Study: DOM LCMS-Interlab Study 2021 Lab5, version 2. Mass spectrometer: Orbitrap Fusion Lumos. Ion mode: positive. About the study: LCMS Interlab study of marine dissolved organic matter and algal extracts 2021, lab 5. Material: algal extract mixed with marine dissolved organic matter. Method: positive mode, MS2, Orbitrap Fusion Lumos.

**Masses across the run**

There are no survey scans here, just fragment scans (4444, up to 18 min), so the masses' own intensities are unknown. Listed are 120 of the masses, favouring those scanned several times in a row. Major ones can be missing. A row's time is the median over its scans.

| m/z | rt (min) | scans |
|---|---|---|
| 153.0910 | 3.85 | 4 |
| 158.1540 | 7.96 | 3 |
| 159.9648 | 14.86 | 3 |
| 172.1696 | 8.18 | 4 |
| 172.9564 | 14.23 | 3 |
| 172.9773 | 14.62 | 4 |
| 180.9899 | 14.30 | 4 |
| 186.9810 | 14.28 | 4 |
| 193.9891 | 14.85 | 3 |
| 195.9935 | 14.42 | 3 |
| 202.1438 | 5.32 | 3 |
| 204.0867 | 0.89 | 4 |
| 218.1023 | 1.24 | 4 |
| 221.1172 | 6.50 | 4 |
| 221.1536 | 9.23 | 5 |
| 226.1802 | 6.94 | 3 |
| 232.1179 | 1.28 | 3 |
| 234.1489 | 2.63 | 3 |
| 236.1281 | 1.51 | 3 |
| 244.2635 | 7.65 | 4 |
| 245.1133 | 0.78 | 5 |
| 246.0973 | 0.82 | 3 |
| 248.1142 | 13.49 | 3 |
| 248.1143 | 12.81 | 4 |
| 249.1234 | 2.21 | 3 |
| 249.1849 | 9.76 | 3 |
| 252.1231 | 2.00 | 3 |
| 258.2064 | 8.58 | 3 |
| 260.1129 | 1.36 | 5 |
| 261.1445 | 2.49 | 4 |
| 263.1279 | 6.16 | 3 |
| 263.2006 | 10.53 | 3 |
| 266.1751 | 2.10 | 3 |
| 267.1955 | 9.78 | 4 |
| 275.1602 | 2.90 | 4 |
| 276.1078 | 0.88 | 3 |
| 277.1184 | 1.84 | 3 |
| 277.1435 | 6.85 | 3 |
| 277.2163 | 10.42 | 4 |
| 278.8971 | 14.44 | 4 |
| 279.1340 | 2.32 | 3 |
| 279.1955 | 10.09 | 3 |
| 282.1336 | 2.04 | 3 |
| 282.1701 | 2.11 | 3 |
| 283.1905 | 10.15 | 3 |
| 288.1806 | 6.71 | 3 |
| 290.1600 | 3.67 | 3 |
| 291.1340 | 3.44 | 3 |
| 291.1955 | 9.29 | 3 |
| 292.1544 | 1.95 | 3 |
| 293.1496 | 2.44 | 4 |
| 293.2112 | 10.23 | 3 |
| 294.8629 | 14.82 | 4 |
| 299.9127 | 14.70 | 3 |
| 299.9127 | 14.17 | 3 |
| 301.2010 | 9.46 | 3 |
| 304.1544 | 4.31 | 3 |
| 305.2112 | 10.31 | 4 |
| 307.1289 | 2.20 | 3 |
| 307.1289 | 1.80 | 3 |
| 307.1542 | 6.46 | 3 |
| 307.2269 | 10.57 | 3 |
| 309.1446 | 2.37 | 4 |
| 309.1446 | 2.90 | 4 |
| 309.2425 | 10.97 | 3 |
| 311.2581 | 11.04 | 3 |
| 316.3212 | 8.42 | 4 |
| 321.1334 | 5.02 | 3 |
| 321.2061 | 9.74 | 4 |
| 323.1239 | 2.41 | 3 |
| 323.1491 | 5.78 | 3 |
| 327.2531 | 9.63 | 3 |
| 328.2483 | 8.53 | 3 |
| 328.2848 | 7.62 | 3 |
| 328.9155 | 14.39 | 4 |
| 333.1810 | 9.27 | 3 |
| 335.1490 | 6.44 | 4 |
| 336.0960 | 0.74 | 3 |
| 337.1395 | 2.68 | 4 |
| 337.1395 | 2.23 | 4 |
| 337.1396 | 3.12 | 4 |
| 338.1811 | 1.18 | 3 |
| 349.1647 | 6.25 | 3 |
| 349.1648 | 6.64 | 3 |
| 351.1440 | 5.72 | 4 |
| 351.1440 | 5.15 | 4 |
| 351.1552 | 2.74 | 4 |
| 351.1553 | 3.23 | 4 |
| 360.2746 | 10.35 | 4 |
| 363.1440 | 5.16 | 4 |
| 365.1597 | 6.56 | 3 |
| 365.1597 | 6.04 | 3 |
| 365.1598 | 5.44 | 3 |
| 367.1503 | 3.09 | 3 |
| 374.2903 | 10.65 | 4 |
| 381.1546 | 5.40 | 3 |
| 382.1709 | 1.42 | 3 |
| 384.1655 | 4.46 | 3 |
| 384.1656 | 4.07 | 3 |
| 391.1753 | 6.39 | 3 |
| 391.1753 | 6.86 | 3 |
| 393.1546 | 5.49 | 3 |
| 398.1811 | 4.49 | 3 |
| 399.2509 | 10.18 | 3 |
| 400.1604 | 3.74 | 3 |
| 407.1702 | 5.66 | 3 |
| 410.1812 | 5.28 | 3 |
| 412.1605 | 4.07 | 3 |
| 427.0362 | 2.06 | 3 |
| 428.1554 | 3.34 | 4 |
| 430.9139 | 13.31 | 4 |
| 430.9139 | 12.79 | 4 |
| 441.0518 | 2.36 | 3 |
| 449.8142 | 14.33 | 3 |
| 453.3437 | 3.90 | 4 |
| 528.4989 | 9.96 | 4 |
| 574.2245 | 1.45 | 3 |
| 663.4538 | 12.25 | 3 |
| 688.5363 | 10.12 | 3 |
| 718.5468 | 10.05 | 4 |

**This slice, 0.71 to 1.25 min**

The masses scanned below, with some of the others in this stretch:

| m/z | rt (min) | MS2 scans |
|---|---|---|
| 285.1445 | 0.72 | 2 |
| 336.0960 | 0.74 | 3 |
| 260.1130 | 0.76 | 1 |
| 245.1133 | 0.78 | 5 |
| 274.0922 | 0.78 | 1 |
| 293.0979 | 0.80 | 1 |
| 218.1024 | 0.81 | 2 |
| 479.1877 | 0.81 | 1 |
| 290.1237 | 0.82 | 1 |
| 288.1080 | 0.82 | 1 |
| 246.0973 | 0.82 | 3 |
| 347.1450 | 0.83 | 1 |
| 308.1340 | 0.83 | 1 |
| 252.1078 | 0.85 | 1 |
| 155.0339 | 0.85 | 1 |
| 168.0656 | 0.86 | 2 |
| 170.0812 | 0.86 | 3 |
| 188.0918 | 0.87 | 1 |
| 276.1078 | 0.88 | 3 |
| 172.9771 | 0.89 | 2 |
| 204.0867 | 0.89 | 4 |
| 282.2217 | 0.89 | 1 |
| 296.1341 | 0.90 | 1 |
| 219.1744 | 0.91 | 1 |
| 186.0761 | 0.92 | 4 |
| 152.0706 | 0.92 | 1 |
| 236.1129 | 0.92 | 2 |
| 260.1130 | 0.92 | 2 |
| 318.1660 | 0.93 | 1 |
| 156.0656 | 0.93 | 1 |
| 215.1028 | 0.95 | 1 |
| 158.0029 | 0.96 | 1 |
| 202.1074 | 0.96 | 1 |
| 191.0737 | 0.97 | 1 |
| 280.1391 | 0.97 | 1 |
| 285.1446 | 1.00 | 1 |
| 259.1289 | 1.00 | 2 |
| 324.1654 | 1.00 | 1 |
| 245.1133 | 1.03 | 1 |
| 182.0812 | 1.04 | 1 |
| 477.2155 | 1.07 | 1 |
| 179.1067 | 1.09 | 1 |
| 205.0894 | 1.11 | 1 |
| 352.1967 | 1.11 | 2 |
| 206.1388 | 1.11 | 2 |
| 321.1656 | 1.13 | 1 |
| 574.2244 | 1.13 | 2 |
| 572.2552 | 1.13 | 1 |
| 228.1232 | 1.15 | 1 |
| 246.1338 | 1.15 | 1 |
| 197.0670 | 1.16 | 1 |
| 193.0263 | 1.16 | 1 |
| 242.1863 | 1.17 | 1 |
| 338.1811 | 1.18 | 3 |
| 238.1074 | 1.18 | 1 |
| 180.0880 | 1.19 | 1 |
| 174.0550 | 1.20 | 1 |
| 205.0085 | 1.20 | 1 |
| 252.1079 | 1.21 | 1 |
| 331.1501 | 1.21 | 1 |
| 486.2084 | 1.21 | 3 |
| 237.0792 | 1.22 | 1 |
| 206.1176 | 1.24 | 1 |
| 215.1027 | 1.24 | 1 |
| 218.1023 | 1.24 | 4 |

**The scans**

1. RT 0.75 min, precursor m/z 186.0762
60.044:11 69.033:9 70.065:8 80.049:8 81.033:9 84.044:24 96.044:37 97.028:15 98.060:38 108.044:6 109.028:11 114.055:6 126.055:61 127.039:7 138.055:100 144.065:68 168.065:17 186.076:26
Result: Ion formula C8H12NO4+; adduct and structure open. (p = 1.00).
Annotated peaks:
  186.076 = C8H12NO4+ (precursor)
  168.065 = C8H10NO3+ (H2O lost)
  144.065 = C6H10NO3+ (C2H2O lost)
  138.055 = C7H8NO2+ (CH4O2 lost)
  127.039 = C6H7O3+ (C2H5NO lost)
  126.055 = C6H8NO2+ (C2H4O2 lost)
  114.055 = C5H8NO2+ (C3H4O2 lost)
  109.028 = C6H5O2+ (C2H7NO2 lost)
  108.044 = C6H6NO+ (C2H6O3 lost)
  98.060 = C5H8NO+ (C3H4O3 lost)
  97.028 = C5H5O2+ (C3H7NO2 lost)
  96.044 = C5H6NO+ (C3H6O3 lost)
  84.044 = C4H6NO+
  81.033 = C5H5O+
  80.049 = C5H6N+
  70.065 = C4H8N+
  69.033 = C4H5O+
  60.044 = C2H6NO+

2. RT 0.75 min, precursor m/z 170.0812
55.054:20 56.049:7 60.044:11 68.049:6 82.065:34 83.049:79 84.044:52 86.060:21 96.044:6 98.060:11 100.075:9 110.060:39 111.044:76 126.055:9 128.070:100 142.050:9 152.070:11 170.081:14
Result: Ion formula C8H12NO3+; adduct and structure open. (p = 1.00).
Annotated peaks:
  170.081 = C8H12NO3+ (precursor)
  152.070 = C8H10NO2+ (H2O lost)
  142.050 = C6H8NO3+ (C2H4 lost)
  128.070 = C6H10NO2+ (C2H2O lost)
  126.055 = C6H8NO2+ (C2H4O lost)
  111.044 = C6H7O2+ (C2H5NO lost)
  110.060 = C6H8NO+ (C2H4O2 lost)
  100.075 = C5H10NO+ (C3H2O2 lost)
  98.060 = C5H8NO+ (C3H4O2 lost)
  96.044 = C5H6NO+ (C3H6O2 lost)
  86.060 = C4H8NO+ (C4H4O2 lost)
  84.044 = C4H6NO+ (C4H6O2 lost)
  83.049 = C5H7O+ (C3H5NO2 lost)
  82.065 = C5H8N+ (C3H4O3 lost)
  68.049 = C4H6N+
  60.044 = C2H6NO+
  56.049 = C3H6N+
  55.054 = C4H7+

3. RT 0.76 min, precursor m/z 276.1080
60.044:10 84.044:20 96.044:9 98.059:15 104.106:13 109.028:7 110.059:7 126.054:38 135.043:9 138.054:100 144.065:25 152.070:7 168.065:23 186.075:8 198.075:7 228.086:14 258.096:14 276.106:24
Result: Ion formula C11H18NO7+; adduct and structure open. (p = 1.00). Class: Organooxygen compounds.
Annotated peaks:
  276.106 = C11H18NO7+ (precursor)
  258.096 = C11H16NO6+ (H2O lost)
  228.086 = C10H14NO5+ (CH4O2 lost)
  198.075 = C9H12NO4+ (C2H6O3 lost)
  186.075 = C8H12NO4+ (C3H6O3 lost)
  168.065 = C8H10NO3+
  152.070 = C8H10NO2+
  144.065 = C6H10NO3+
  138.054 = C7H8NO2+
  135.043 = C8H7O2+
  126.054 = C6H8NO2+
  110.059 = C6H8NO+
  109.028 = C6H5O2+
  104.106 = C5H14NO+
  98.059 = C5H8NO+
  96.044 = C5H6NO+
  84.044 = C4H6NO+
  60.044 = C2H6NO+

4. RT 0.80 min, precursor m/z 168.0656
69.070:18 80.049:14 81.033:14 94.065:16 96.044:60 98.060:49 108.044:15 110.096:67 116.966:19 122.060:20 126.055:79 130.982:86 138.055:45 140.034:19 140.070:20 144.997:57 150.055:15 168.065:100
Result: Ion formula C8H10NO3+; adduct and structure open. May be an in-source fragment. (p = 1.00).
Annotated peaks:
  168.065 = C8H10NO3+ (precursor)
  150.055 = C8H8NO2+ (H2O lost)
  140.070 = C7H10NO2+ (CO lost)
  140.034 = C6H6NO3+ (C2H4 lost)
  138.055 = C7H8NO2+ (CH2O lost)
  126.055 = C6H8NO2+ (C2H2O lost)
  122.060 = C7H8NO+ (CH2O2 lost)
  108.044 = C6H6NO+ (C2H4O2 lost)
  98.060 = C5H8NO+ (C3H2O2 lost)
  96.044 = C5H6NO+ (C3H4O2 lost)
  94.065 = C6H8N+ (C2H2O3 lost)
  81.033 = C5H5O+ (C3H5NO2 lost)
  80.049 = C5H6N+ (C3H4O3 lost)
  69.070 = C5H9+ (C3HNO3 lost)

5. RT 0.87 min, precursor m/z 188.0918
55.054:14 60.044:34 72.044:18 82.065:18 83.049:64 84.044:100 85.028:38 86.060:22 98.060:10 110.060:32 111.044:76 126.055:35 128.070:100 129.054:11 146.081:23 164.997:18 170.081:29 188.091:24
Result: Ion formula C8H14NO4+; adduct and structure open. (p = 1.00). Class: Organooxygen compounds.
Annotated peaks:
  188.091 = C8H14NO4+ (precursor)
  170.081 = C8H12NO3+ (H2O lost)
  146.081 = C6H12NO3+ (C2H2O lost)
  129.054 = C6H9O3+ (C2H5NO lost)
  128.070 = C6H10NO2+ (C2H4O2 lost)
  126.055 = C6H8NO2+ (C2H6O2 lost)
  111.044 = C6H7O2+ (C2H7NO2 lost)
  110.060 = C6H8NO+ (C2H6O3 lost)
  98.060 = C5H8NO+ (C3H6O3 lost)
  86.060 = C4H8NO+
  85.028 = C4H5O2+
  84.044 = C4H6NO+
  83.049 = C5H7O+
  82.065 = C5H8N+
  72.044 = C3H6NO+
  60.044 = C2H6NO+
  55.054 = C4H7+

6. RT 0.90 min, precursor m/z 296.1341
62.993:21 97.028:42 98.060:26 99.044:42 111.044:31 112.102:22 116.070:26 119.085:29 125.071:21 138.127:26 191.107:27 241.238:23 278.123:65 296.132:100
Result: Ion formula probably C11H22NO8+. (p = 0.63).
Annotated peaks:
  296.132 = C11H22NO8+ (precursor)
  278.123 = C11H20NO7+ (H2O lost)
  138.127 = C9H16N+
  119.085 = C9H11+
  116.070 = C5H10NO2+
  111.044 = C6H7O2+
  99.044 = C5H7O2+
  98.060 = C5H8NO+
  97.028 = C5H5O2+

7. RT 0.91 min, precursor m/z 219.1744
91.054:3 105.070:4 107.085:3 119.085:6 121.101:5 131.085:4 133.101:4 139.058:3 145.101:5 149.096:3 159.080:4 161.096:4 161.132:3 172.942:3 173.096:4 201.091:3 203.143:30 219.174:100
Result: Ion formula C15H23O+; adduct and structure open. (p = 1.00).
Annotated peaks:
  219.174 = C15H23O+ (precursor)
  203.143 = C14H19O+ (CH4 lost)
  161.132 = C12H17+ (C3H6O lost)
  161.096 = C11H13O+ (C4H10 lost)
  149.096 = C10H13O+ (C5H10 lost)
  145.101 = C11H13+ (C4H10O lost)
  133.101 = C10H13+ (C5H10O lost)
  131.085 = C10H11+ (C5H12O lost)
  121.101 = C9H13+ (C6H10O lost)
  119.085 = C9H11+
  107.085 = C8H11+
  105.070 = C8H9+
  91.054 = C7H7+

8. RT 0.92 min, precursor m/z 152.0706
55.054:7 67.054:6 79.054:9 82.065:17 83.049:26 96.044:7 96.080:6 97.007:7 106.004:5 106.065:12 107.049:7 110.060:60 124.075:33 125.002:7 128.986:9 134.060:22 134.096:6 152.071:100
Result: Ion formula C8H10NO2+; adduct and structure open. (p = 1.00).
Annotated peaks:
  152.071 = C8H10NO2+ (precursor)
  134.060 = C8H8NO+ (H2O lost)
  124.075 = C7H10NO+ (CO lost)
  110.060 = C6H8NO+ (C2H2O lost)
  107.049 = C7H7O+ (CH3NO lost)
  106.065 = C7H8N+ (CH2O2 lost)
  96.080 = C6H10N+ (C2O2 lost)
  96.044 = C5H6NO+ (C3H4O lost)
  83.049 = C5H7O+ (C3H3NO lost)
  82.065 = C5H8N+ (C3H2O2 lost)
  79.054 = C6H7+ (C2H3NO2 lost)
  67.054 = C5H7+ (C3H3NO2 lost)
  55.054 = C4H7+ (C4H3NO2 lost)

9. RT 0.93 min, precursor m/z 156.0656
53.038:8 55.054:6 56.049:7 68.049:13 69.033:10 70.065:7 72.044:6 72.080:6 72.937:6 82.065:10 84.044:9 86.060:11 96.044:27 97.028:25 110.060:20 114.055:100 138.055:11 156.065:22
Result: Ion formula C7H10NO3+; adduct and structure open. (p = 0.99).
Annotated peaks:
  156.065 = C7H10NO3+ (precursor)
  138.055 = C7H8NO2+ (H2O lost)
  114.055 = C5H8NO2+ (C2H2O lost)
  110.060 = C6H8NO+ (CH2O2 lost)
  97.028 = C5H5O2+ (C2H5NO lost)
  96.044 = C5H6NO+ (C2H4O2 lost)
  86.060 = C4H8NO+ (C3H2O2 lost)
  84.044 = C4H6NO+ (C3H4O2 lost)
  82.065 = C5H8N+ (C2H2O3 lost)
  72.080 = C4H10N+ (C3O3 lost)
  72.044 = C3H6NO+ (C4H4O2 lost)
  70.065 = C4H8N+ (C3H2O3 lost)
  69.033 = C4H5O+ (C3H5NO2 lost)
  68.049 = C4H6N+ (C3H4O3 lost)
  56.049 = C3H6N+
  55.054 = C4H7+
  53.038 = C4H5+

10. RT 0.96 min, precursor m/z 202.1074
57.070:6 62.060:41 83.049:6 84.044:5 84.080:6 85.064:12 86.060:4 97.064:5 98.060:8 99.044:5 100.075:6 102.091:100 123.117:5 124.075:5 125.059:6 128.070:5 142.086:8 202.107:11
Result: Ion formula C9H16NO4+; adduct and structure open. (p = 1.00).
Annotated peaks:
  202.107 = C9H16NO4+ (precursor)
  142.086 = C7H12NO2+ (C2H4O2 lost)
  128.070 = C6H10NO2+ (C3H6O2 lost)
  125.059 = C7H9O2+ (C2H7NO2 lost)
  124.075 = C7H10NO+ (C2H6O3 lost)
  102.091 = C5H12NO+
  100.075 = C5H10NO+
  99.044 = C5H7O2+
  98.060 = C5H8NO+
  97.064 = C6H9O+
  86.060 = C4H8NO+
  85.064 = C5H9O+
  84.080 = C5H10N+
  84.044 = C4H6NO+
  83.049 = C5H7O+
  62.060 = C2H8NO+
  57.070 = C4H9+

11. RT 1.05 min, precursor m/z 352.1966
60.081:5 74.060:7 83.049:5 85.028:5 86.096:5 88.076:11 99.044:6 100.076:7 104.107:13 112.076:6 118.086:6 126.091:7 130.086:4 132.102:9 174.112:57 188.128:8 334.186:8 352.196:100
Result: Ion formula C15H30NO8+; adduct and structure open. (p = 1.00). Class: Organooxygen compounds.
Annotated peaks:
  352.196 = C15H30NO8+ (precursor)
  334.186 = C15H28NO7+ (H2O lost)
  188.128 = C9H18NO3+
  174.112 = C8H16NO3+
  132.102 = C6H14NO2+
  130.086 = C6H12NO2+
  126.091 = C7H12NO+
  118.086 = C5H12NO2+
  112.076 = C6H10NO+
  104.107 = C5H14NO+
  100.076 = C5H10NO+
  99.044 = C5H7O2+
  88.076 = C4H10NO+
  86.096 = C5H12N+
  85.028 = C4H5O2+
  83.049 = C5H7O+
  74.060 = C3H8NO+
  60.081 = C3H10N+

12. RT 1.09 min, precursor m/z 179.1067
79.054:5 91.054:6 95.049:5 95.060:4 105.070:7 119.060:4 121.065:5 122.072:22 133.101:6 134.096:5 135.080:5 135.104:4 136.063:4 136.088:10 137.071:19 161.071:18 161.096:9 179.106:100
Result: Ion formula C11H15O2+; adduct and structure open. (p = 0.99).
Annotated peaks:
  179.106 = C11H15O2+ (precursor)
  161.096 = C11H13O+ (H2O lost)
  136.088 = C9H12O+•
  135.080 = C9H11O+ (C2H4O lost)
  133.101 = C10H13+ (CH2O2 lost)
  122.072 = C8H10O+•
  121.065 = C8H9O+ (C3H6O lost)
  105.070 = C8H9+ (C3H6O2 lost)
  95.049 = C6H7O+ (C5H8O lost)
  91.054 = C7H7+ (C4H8O2 lost)
  79.054 = C6H7+

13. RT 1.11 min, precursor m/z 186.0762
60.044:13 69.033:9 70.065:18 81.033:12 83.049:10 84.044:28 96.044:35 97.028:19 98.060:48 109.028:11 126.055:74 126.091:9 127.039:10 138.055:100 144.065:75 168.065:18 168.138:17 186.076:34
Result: Ion formula C8H12NO4+; adduct and structure open. (p = 1.00).
Annotated peaks:
  186.076 = C8H12NO4+ (precursor)
  168.065 = C8H10NO3+ (H2O lost)
  144.065 = C6H10NO3+ (C2H2O lost)
  138.055 = C7H8NO2+ (CH4O2 lost)
  127.039 = C6H7O3+ (C2H5NO lost)
  126.055 = C6H8NO2+ (C2H4O2 lost)
  109.028 = C6H5O2+ (C2H7NO2 lost)
  98.060 = C5H8NO+ (C3H4O3 lost)
  97.028 = C5H5O2+ (C3H7NO2 lost)
  96.044 = C5H6NO+ (C3H6O3 lost)
  84.044 = C4H6NO+
  83.049 = C5H7O+
  81.033 = C5H5O+
  70.065 = C4H8N+
  69.033 = C4H5O+
  60.044 = C2H6NO+

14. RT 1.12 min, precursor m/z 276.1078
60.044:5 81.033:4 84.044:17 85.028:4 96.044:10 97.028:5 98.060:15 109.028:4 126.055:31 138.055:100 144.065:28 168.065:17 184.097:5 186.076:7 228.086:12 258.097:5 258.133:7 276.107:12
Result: Ion formula C11H18NO7+; adduct and structure open. (p = 1.00). Class: Organooxygen compounds.
Annotated peaks:
  276.107 = C11H18NO7+ (precursor)
  258.097 = C11H16NO6+ (H2O lost)
  228.086 = C10H14NO5+ (CH4O2 lost)
  186.076 = C8H12NO4+ (C3H6O3 lost)
  184.097 = C9H14NO3+ (C2H4O4 lost)
  168.065 = C8H10NO3+
  144.065 = C6H10NO3+
  138.055 = C7H8NO2+
  126.055 = C6H8NO2+
  109.028 = C6H5O2+
  98.060 = C5H8NO+
  97.028 = C5H5O2+
  96.044 = C5H6NO+
  85.028 = C4H5O2+
  84.044 = C4H6NO+
  81.033 = C5H5O+
  60.044 = C2H6NO+

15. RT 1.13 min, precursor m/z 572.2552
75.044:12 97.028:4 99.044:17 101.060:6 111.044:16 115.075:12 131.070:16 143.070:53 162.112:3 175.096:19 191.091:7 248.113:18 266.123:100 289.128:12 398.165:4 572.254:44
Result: Ion formula probably C23H42NO15+. (p = 0.67).
Annotated peaks:
  572.254 = C23H42NO15+ (precursor)
  398.165 = C15H28NO11+
  289.128 = C13H21O7+
  266.123 = C10H20NO7+
  248.113 = C10H18NO6+
  191.091 = C8H15O5+
  175.096 = C8H15O4+
  143.070 = C7H11O3+
  131.070 = C6H11O3+
  115.075 = C6H11O2+
  111.044 = C6H7O2+
  101.060 = C5H9O2+
  99.044 = C5H7O2+
  75.044 = C3H7O2+

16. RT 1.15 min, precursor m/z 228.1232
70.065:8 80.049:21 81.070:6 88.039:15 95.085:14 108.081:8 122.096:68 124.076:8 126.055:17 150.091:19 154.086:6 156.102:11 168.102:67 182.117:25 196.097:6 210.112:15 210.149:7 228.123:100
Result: Ion formula C11H18NO4+; adduct and structure open. (p = 1.00). Class: Carboxylic acids and derivatives.
Annotated peaks:
  228.123 = C11H18NO4+ (precursor)
  210.112 = C11H16NO3+ (H2O lost)
  196.097 = C10H14NO3+ (CH4O lost)
  182.117 = C10H16NO2+ (CH2O2 lost)
  168.102 = C9H14NO2+ (C2H4O2 lost)
  156.102 = C8H14NO2+ (C3H4O2 lost)
  154.086 = C8H12NO2+ (C3H6O2 lost)
  150.091 = C9H12NO+ (C2H6O3 lost)
  126.055 = C6H8NO2+
  124.076 = C7H10NO+
  122.096 = C8H12N+
  108.081 = C7H10N+
  95.085 = C7H11+
  88.039 = C3H6NO2+
  81.070 = C6H9+
  80.049 = C5H6N+
  70.065 = C4H8N+

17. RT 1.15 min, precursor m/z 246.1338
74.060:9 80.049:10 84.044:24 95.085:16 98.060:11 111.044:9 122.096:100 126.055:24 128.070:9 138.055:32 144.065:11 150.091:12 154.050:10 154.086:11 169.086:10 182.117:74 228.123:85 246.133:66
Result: Likely formula C11H19NO5 ([M+H]+, ion C11H20NO5+). (p = 0.85).
Annotated peaks:
  246.133 = C11H20NO5+ (precursor)
  228.123 = C11H18NO4+ (H2O lost)
  182.117 = C10H16NO2+ (CH2O2 + H2O lost)
  169.086 = C9H13O3+ (C2H7NO2 lost)
  154.086 = C8H12NO2+ (C3H8O3 lost)
  150.091 = C9H12NO+
  144.065 = C6H10NO3+
  128.070 = C6H10NO2+
  126.055 = C6H8NO2+
  122.096 = C8H12N+
  111.044 = C6H7O2+
  98.060 = C5H8NO+
  95.085 = C7H11+
  84.044 = C4H6NO+
  80.049 = C5H6N+
  74.060 = C3H8NO+

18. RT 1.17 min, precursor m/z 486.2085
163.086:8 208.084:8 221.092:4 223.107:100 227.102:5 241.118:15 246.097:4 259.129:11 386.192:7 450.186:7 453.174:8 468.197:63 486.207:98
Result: Ion formula probably C21H32N3O10+. (p = 0.59).
Annotated peaks:
  486.207 = C21H32N3O10+ (precursor)
  468.197 = C21H30N3O9+ (H2O lost)
  450.186 = C21H28N3O8+ (2 H2O lost)
  386.192 = C17H28N3O7+
  259.129 = C11H19N2O5+
  241.118 = C11H17N2O4+
  227.102 = C10H15N2O4+
  223.107 = C11H15N2O3+
  163.086 = C9H11N2O+

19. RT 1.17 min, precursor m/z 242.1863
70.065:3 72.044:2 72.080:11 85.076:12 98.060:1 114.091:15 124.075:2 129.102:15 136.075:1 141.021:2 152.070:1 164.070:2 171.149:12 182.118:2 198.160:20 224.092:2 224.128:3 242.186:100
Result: Ranked ion formulas (unconfirmed): C12H24N3O2+, score 0.53. If C12H24N3O2+: fragment formulas: 198.160 C10H20N3O+, 182.118 C10H16NO2+, 171.149 C9H19N2O+, 129.102 C6H13N2O+, 124.075 C7H10NO+, 114.091 C6H12NO+, 98.060 C5H8NO+, 85.076 C4H9N2+, 72.080 C4H10N+, 72.044 C3H6NO+, 70.065 C4H8N+. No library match.

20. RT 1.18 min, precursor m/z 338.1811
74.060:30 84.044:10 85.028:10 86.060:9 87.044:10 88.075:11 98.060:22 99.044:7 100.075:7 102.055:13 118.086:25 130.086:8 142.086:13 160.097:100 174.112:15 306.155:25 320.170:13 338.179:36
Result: Ion formula C14H28NO8+; adduct and structure open. (p = 1.00). Class: Organooxygen compounds.
Annotated peaks:
  338.179 = C14H28NO8+ (precursor)
  320.170 = C14H26NO7+ (H2O lost)
  306.155 = C13H24NO7+ (CH4O lost)
  174.112 = C8H16NO3+
  160.097 = C7H14NO3+
  142.086 = C7H12NO2+
  130.086 = C6H12NO2+
  118.086 = C5H12NO2+
  102.055 = C4H8NO2+
  100.075 = C5H10NO+
  99.044 = C5H7O2+
  98.060 = C5H8NO+
  88.075 = C4H10NO+
  87.044 = C4H7O2+
  86.060 = C4H8NO+
  85.028 = C4H5O2+
  84.044 = C4H6NO+
  74.060 = C3H8NO+

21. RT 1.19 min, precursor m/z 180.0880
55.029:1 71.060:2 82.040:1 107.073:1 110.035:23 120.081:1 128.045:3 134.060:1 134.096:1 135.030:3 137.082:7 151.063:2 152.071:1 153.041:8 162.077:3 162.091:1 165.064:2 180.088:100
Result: Tentatively CN(C)c1nc2nc[nH]c2c(=O)[nH]1 (C7H9N5O, [M+H]+). (p = 0.50). Class: Imidazopyrimidines.
Candidates for C7H9N5O [M+H]+, with the chance of each:
  50% CN(C)c1nc2nc[nH]c2c(=O)[nH]1
  50% other
Annotated peaks:
  180.088 = C7H10N5O+ (precursor)
  162.077 = C7H8N5+ (H2O lost)
  137.082 = C6H9N4+ (HNCO lost)
  135.030 = C5H3N4O+ (C2H7N lost)
  110.035 = C4H4N3O+ (C3H6N2 lost)
  71.060 = C3H7N2+

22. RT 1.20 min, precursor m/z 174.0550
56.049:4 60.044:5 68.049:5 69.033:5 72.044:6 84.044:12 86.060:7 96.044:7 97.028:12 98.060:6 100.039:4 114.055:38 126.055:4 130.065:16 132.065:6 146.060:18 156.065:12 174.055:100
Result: Likely formula C10H7NO2 ([M+H]+, ion C10H8NO2+).

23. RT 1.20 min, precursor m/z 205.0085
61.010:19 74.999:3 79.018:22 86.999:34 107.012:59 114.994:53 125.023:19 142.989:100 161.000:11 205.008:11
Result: Probably not a sample metabolite as such: calcium adduct ion, CaC5H11NO3S+. (p = 0.60)

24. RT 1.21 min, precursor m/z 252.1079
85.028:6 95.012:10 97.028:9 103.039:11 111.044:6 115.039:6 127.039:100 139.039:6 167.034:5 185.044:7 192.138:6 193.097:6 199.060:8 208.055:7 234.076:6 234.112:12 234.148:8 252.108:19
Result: Likely formula C9H14O7 ([M+NH4]+, ion C9H18NO7+). (p = 0.95).
Annotated peaks:
  252.108 = C9H18NO7+ (precursor)
  199.060 = C9H11O5+ (2 H2O + NH3 lost)
  185.044 = C8H9O5+
  167.034 = C8H7O4+
  139.039 = C7H7O3+
  127.039 = C6H7O3+
  115.039 = C5H7O3+
  111.044 = C6H7O2+
  103.039 = C4H7O3+
  97.028 = C5H5O2+
  95.012 = C5H3O2+
  85.028 = C4H5O2+

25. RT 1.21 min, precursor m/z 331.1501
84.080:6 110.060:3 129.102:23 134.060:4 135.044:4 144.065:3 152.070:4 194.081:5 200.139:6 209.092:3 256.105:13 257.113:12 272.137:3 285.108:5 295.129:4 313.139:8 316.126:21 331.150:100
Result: Likely formula C14H22N2O7 ([M+H]+, ion C14H23N2O7+). (p = 0.93).
Annotated peaks:
  331.150 = C14H23N2O7+ (precursor)
  316.126 = C13H20N2O7+•
  313.139 = C14H21N2O6+ (H2O lost)
  295.129 = C14H19N2O5+ (2 H2O lost)
  285.108 = C12H17N2O6+ (C2H6O lost)
  272.137 = C12H20N2O5+•
  257.113 = C11H17N2O5+ (C3H6O2 lost)
  256.105 = C11H16N2O5+•
  209.092 = C10H13N2O3+
  194.081 = C10H12NO3+
  152.070 = C8H10NO2+
  144.065 = C6H10NO3+
  135.044 = C8H7O2+
  134.060 = C8H8NO+
  129.102 = C6H13N2O+
  110.060 = C6H8NO+
  84.080 = C5H10N+

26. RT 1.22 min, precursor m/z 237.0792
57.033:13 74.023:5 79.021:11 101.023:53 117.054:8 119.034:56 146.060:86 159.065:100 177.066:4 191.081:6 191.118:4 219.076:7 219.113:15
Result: By mass alone: 159.065 C7H11O4+, 119.034 C4H7O4+, 117.054 C5H9O3+, 101.023 C4H5O3+, 57.033 C3H5O+. No formula scored well. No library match.

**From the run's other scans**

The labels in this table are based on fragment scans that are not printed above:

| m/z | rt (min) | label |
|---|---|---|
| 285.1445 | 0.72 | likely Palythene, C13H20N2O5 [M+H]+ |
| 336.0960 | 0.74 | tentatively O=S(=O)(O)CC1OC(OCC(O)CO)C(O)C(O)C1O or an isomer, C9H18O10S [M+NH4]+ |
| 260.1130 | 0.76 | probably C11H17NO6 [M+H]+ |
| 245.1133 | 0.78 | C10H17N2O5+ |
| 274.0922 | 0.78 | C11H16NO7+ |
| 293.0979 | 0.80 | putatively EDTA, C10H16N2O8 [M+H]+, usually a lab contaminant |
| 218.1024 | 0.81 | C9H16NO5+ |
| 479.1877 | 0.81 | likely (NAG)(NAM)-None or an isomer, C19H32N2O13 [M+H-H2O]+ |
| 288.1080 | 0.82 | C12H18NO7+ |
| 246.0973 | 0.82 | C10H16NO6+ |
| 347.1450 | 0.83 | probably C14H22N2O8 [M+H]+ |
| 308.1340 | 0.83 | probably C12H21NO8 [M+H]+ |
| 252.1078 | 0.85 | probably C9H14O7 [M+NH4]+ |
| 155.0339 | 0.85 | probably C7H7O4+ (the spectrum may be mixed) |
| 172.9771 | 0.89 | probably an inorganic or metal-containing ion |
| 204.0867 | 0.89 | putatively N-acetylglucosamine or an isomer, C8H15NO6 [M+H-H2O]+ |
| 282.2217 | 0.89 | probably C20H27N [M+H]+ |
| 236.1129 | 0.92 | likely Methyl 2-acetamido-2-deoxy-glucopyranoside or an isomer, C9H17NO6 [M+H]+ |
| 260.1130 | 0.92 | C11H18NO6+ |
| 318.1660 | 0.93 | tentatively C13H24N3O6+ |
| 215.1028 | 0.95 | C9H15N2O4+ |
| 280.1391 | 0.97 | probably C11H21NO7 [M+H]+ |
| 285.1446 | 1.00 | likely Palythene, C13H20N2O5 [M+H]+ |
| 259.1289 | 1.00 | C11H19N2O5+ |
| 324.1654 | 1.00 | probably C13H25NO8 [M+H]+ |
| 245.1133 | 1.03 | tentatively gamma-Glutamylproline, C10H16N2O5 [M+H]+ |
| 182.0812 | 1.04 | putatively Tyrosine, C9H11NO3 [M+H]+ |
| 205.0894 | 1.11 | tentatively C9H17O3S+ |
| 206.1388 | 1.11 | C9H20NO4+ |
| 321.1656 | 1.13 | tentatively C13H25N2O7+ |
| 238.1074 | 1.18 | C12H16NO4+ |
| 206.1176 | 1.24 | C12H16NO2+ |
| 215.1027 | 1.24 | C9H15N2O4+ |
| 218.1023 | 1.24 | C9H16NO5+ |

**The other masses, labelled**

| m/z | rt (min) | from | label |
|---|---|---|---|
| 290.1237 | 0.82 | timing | probably [M+H-H2O]+ of the molecule that gives 308.1340 (C12H21NO8) |
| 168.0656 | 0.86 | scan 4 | C8H10NO3+ |
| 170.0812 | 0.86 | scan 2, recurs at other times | C8H12NO3+ (perhaps background, or a peak's tail) |
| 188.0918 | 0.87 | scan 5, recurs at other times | C8H14NO4+ (perhaps background, or a peak's tail) |
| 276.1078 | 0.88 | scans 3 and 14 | C11H18NO7+ |
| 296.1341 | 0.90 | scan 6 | tentatively C11H22NO8+ |
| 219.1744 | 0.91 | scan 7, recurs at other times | C15H23O+ (perhaps background, or a peak's tail) |
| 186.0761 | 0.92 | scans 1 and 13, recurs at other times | C8H12NO4+ (perhaps background, or a peak's tail) |
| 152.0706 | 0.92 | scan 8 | C8H10NO2+ |
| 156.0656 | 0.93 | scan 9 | C7H10NO3+ |
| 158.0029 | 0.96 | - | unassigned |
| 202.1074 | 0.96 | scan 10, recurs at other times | C9H16NO4+ (perhaps background, or a peak's tail) |
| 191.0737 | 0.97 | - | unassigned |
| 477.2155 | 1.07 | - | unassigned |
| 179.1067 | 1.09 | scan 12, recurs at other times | C11H15O2+ (perhaps background, or a peak's tail) |
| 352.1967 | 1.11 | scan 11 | C15H30NO8+ |
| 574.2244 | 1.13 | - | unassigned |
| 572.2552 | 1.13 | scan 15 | tentatively C23H42NO15+ |
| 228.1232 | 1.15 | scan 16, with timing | probably [M+H-H2O]+ of the molecule that gives 246.1338 (C11H19NO5) |
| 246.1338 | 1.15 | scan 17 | probably C11H19NO5 [M+H]+ |
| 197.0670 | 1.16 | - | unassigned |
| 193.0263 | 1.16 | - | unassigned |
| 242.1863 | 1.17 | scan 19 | unassigned |
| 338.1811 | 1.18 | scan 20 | C14H28NO8+ |
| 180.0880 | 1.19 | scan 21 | tentatively CN(C)c1nc2nc[nH]c2c(=O)[nH]1, C7H9N5O [M+H]+ |
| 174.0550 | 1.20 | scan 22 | probably C10H7NO2 [M+H]+ |
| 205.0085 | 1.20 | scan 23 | probably a calcium adduct ion |
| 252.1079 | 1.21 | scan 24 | probably C9H14O7 [M+NH4]+ |
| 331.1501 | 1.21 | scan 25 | probably C14H22N2O7 [M+H]+ |
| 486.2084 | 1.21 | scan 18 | tentatively C21H32N3O10+ |
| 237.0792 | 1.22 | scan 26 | unassigned |

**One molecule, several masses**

- At 0.83 min, 2 masses probably come from one molecule, C12H21NO8: 308.1340 [M+H]+ and 290.1237 [M+H-H2O]+.
- At 1.15 min, 2 masses probably come from one molecule, C11H19NO5: 246.1338 [M+H]+ and 228.1232 [M+H-H2O]+.